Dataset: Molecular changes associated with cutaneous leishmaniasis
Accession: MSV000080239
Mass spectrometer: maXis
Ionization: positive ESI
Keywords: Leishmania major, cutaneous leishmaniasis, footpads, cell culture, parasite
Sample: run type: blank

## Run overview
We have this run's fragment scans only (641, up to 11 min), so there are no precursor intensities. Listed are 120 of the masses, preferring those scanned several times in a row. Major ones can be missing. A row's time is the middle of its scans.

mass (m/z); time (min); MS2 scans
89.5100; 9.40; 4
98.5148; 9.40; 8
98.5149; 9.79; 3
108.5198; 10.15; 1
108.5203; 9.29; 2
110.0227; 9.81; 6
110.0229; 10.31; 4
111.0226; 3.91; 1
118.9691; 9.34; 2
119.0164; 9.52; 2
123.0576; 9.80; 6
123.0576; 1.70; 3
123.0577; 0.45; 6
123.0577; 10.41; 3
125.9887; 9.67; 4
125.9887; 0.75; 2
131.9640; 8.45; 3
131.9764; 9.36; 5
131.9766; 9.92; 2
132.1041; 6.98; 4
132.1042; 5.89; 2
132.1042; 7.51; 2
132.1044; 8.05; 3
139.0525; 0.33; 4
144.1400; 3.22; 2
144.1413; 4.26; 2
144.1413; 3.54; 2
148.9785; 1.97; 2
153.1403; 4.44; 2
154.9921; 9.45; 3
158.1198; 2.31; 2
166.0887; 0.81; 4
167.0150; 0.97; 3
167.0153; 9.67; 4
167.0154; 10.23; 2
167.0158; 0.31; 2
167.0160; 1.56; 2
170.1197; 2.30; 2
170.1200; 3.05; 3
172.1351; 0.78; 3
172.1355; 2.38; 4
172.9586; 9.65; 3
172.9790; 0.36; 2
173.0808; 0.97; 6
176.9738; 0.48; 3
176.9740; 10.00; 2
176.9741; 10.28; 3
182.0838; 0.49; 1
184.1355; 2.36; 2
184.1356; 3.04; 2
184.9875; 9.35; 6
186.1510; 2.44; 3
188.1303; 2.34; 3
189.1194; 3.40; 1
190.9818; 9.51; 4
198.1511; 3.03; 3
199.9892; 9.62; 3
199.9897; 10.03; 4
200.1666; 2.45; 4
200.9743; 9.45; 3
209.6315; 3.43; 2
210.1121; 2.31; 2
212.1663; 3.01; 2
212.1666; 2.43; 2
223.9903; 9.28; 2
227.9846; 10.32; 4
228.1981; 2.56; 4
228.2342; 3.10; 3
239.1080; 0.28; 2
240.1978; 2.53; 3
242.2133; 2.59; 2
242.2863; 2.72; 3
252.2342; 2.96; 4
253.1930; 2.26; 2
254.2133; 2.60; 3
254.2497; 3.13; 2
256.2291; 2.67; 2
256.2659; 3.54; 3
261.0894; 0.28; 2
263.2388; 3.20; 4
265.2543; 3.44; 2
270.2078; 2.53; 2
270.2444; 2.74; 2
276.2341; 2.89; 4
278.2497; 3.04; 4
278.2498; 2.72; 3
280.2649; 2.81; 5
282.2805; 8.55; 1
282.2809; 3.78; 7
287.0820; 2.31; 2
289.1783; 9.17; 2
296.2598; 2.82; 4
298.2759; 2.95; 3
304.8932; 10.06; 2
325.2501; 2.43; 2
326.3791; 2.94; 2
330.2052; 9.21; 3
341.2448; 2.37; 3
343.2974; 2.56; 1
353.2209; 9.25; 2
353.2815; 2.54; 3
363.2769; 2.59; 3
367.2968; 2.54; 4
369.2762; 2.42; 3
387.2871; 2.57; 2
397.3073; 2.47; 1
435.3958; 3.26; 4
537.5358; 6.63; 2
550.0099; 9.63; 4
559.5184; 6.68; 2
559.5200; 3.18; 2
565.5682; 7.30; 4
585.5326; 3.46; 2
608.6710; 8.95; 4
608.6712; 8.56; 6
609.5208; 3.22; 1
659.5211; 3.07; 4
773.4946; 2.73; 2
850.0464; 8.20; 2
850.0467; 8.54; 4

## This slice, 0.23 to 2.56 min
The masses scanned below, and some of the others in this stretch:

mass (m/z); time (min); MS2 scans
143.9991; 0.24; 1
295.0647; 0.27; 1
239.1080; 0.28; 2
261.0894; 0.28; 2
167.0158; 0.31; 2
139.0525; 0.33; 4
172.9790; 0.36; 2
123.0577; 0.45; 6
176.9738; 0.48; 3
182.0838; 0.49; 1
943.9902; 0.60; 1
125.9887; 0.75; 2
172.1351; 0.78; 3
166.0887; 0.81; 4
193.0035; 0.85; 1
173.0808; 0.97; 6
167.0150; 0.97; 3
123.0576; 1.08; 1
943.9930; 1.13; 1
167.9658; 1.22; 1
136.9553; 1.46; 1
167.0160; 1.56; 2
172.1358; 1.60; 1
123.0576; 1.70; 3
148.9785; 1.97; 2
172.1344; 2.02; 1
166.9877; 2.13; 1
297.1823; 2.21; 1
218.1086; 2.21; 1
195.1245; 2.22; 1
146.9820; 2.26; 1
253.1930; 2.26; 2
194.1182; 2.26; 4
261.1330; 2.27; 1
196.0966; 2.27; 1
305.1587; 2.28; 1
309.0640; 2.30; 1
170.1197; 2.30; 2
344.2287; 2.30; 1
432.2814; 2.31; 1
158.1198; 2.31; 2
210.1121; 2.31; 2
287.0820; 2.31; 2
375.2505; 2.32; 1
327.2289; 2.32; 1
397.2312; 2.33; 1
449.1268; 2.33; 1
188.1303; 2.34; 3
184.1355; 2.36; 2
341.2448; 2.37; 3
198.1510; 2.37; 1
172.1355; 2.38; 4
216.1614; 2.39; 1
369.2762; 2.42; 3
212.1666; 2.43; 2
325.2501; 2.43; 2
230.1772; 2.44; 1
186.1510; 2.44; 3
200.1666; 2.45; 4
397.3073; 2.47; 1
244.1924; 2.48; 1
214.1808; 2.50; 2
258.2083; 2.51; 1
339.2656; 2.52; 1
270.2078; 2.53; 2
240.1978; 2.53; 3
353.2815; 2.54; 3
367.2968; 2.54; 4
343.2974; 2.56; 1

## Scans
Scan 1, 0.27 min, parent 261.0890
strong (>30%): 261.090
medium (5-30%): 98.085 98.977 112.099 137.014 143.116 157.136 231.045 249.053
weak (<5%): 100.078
Ion formula probably C8H18N2NaO4S+. Another ion of the same compound would help confirm this. Estimated probability 0.74.
Fragment ions: 143.116 C7H15N2O+ | 261.090 precursor

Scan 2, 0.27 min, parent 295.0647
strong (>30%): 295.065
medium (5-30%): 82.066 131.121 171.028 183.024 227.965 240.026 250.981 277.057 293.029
Mass differences fit H2O to 277.057.

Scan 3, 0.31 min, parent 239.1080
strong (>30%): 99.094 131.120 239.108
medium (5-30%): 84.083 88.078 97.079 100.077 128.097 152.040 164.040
No confident match or formula.

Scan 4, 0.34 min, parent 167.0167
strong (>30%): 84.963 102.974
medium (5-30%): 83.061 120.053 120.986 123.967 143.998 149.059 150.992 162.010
Reads as inorganic or metal-containing ion. Estimated probability 0.80.

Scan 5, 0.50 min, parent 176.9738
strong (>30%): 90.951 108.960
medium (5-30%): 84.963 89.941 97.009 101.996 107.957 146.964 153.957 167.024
Mass differences fit CH2O to 146.964, HPO3 to 97.009.

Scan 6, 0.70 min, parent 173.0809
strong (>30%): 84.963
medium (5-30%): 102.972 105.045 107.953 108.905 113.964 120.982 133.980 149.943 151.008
Reads as inorganic or metal-containing ion. This scan alone may not settle the call. Estimated probability 0.78.

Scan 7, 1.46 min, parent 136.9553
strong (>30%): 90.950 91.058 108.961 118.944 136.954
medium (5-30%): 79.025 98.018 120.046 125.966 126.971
Reads as inorganic or metal-containing ion. Estimated probability 0.80.

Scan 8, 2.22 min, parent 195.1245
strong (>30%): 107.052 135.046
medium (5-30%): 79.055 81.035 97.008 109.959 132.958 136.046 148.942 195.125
No annotation.

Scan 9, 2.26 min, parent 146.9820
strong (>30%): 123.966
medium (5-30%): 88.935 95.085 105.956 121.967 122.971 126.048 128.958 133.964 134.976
Reads as inorganic or metal-containing ion. Estimated probability 0.80.

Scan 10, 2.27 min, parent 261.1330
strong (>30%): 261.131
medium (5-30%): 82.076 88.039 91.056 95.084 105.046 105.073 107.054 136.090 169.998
Unassigned.

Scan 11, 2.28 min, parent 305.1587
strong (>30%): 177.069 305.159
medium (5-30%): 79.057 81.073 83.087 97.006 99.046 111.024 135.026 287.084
Unassigned.

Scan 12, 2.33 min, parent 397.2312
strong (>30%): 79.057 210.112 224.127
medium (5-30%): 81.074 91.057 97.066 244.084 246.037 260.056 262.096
The ion is C18H34N2NaO6+. Another ion of the same compound would help confirm this. Estimated probability 0.91.
Fragment ions: 97.066 C6H9O+ | 244.084 C10H14NO6+

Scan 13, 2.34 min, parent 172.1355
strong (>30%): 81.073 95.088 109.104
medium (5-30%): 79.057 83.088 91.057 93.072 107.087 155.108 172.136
Mass differences fit NH3 to 155.108, C3H9NO2 to 81.073.

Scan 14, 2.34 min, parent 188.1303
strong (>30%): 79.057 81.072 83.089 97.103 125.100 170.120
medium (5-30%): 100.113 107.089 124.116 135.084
Ion formula probably C9H18NO3+. Another ion of the same compound would help confirm this. Much of the strong signal is not assigned to this ion.

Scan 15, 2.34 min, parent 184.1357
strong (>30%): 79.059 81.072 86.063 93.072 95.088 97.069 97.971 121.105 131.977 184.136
Ion formula probably C10H18NO2+. This scan alone may not settle the call. Much of the strong signal is not assigned to this ion.

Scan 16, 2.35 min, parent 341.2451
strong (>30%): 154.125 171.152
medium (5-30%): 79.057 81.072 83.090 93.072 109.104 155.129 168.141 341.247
Ion formula probably C18H33N2O4+. This scan alone may not settle the call. Much of the strong signal is not assigned to this ion.

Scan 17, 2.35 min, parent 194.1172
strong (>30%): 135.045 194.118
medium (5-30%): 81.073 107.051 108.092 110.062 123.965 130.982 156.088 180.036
Ion C11H16NO2+, likely [M+H]+ of C11H15NO2; structure open.

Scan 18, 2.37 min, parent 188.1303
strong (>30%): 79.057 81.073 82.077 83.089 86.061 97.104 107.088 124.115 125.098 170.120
Ion formula probably C9H18NO3+. Another ion of the same compound would help confirm this. Much of the strong signal is not assigned to this ion.

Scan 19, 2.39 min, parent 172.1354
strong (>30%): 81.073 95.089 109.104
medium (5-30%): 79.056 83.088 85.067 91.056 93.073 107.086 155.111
Mass differences fit C3H9NO2 to 81.073.

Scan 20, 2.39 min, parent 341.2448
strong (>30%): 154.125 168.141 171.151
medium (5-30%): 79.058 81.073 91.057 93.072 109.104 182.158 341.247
Ion C18H33N2O4+, likely [M+H]+ of C18H32N2O4; structure open. This scan alone may not settle the call. Estimated probability 0.85.
Fragment ions: 93.072 C7H9+ | 154.125 C9H16NO+ | 168.141 C10H18NO+ | 171.151 C9H19N2O+ | 341.247 precursor

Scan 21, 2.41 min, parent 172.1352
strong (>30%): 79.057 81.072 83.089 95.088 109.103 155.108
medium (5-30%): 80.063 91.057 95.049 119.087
Mass differences fit NH3 to 155.108, C3H9NO2 to 81.072.

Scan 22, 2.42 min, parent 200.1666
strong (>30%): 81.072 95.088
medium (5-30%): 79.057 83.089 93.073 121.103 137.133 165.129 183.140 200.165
Ion formula probably C11H22NO2+. Much of the strong signal is not assigned to this ion.

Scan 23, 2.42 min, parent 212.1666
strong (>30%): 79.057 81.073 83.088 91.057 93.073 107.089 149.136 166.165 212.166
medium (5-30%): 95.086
Ion formula probably C12H22NO2+. Much of the strong signal is not assigned to this ion.

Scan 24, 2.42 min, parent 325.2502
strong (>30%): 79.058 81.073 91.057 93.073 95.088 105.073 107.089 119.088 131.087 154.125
Ion formula probably C18H33N2O3+. This scan alone may not settle the call. Much of the strong signal is not assigned to this ion.

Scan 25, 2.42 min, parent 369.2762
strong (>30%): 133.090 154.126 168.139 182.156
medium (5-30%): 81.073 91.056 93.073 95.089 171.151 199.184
Not annotated.

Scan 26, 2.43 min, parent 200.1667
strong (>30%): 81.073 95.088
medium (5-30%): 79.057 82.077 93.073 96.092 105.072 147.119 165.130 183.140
Ion formula probably C11H22NO2+. Much of the strong signal is not assigned to this ion.

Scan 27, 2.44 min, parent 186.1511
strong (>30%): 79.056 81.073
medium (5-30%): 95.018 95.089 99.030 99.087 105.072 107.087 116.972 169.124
The ion is C10H20NO2+. This scan alone may not settle the call. Much of the strong signal is not assigned to this ion.

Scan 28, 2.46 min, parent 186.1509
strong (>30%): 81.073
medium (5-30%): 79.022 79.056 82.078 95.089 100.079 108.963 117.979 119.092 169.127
The ion is C10H20NO2+. This scan alone may not settle the call. Much of the strong signal is not assigned to this ion.

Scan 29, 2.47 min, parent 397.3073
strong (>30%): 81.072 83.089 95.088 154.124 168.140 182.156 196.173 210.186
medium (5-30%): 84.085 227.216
The ion is C22H41N2O4+. This scan alone may not settle the call.

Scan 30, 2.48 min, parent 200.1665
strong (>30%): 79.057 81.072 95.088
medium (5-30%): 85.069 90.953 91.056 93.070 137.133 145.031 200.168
Ion formula probably C11H22NO2+. Much of the strong signal is not assigned to this ion.

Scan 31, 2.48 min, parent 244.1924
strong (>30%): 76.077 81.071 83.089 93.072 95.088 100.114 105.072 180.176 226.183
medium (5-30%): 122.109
Ion C13H26NO3+, likely [M+H]+ of C13H25NO3; structure open.

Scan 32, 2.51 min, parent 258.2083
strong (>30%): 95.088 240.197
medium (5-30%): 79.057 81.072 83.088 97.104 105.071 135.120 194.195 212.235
Ion formula probably C14H28NO3+. Much of the strong signal is not assigned to this ion.

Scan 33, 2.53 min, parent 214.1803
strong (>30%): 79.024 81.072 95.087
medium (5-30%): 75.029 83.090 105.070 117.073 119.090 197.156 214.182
Ion C12H24NO2+, likely [M+NH4]+ of C12H20O2; structure open. Much of the strong signal is not assigned to this ion.

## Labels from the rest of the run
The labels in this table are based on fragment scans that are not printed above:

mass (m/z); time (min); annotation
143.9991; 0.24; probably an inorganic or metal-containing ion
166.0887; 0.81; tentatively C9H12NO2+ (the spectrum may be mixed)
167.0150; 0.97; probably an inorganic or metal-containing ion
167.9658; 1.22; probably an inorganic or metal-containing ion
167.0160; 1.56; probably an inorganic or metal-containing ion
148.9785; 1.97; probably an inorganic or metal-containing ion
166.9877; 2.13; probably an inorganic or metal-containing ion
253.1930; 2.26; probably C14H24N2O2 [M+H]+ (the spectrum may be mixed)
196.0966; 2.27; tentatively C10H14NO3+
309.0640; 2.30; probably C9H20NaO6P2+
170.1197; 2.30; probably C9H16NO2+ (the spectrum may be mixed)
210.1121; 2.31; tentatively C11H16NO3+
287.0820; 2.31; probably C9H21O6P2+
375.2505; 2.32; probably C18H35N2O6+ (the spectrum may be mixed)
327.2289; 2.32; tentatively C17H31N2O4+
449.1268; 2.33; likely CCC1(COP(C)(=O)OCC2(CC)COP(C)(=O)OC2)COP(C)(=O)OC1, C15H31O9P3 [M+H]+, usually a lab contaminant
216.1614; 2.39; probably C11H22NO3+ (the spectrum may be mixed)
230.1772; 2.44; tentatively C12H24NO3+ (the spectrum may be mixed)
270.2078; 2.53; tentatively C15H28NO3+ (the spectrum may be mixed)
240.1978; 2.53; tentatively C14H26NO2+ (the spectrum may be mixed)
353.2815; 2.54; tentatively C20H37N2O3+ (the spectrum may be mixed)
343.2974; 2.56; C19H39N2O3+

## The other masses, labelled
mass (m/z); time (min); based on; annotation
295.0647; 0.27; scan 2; unlabelled
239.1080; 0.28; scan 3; unlabelled
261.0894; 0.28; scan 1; tentatively C8H18N2NaO4S+
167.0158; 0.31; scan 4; probably an inorganic or metal-containing ion
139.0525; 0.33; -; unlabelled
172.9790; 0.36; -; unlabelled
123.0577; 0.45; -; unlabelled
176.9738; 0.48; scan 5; unlabelled
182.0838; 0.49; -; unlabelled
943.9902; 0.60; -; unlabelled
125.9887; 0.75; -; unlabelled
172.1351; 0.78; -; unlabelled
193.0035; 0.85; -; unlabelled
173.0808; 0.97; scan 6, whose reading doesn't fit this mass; unlabelled
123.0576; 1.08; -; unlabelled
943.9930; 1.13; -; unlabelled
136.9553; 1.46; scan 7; probably an inorganic or metal-containing ion
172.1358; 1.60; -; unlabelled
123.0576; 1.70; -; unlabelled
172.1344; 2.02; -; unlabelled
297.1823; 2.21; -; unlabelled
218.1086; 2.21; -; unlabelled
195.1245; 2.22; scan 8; unlabelled
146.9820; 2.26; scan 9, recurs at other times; probably an inorganic or metal-containing ion (perhaps background, or a peak's tail)
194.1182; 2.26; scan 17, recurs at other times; probably C11H15NO2 [M+H]+ (perhaps background, or a peak's tail)
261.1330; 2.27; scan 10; unlabelled
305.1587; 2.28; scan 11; unlabelled
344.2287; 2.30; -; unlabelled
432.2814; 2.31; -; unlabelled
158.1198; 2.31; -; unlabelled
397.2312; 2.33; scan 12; probably C18H34N2NaO6+
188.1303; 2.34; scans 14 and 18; tentatively C9H18NO3+ (the spectrum may be mixed)
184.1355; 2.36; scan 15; tentatively C10H18NO2+ (the spectrum may be mixed)
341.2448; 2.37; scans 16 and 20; probably C18H32N2O4 [M+H]+
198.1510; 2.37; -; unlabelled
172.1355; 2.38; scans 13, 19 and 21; unlabelled
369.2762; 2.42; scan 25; unlabelled
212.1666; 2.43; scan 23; tentatively C12H22NO2+ (the spectrum may be mixed)
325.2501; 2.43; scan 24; tentatively C18H33N2O3+ (the spectrum may be mixed)
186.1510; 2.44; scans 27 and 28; probably C10H20NO2+ (the spectrum may be mixed)
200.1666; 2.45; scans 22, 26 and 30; tentatively C11H22NO2+ (the spectrum may be mixed)
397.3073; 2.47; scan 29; probably C22H41N2O4+
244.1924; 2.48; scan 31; probably C13H25NO3 [M+H]+
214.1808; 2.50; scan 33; probably C12H20O2 [M+NH4]+ (the spectrum may be mixed)
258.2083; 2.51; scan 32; tentatively C14H28NO3+ (the spectrum may be mixed)
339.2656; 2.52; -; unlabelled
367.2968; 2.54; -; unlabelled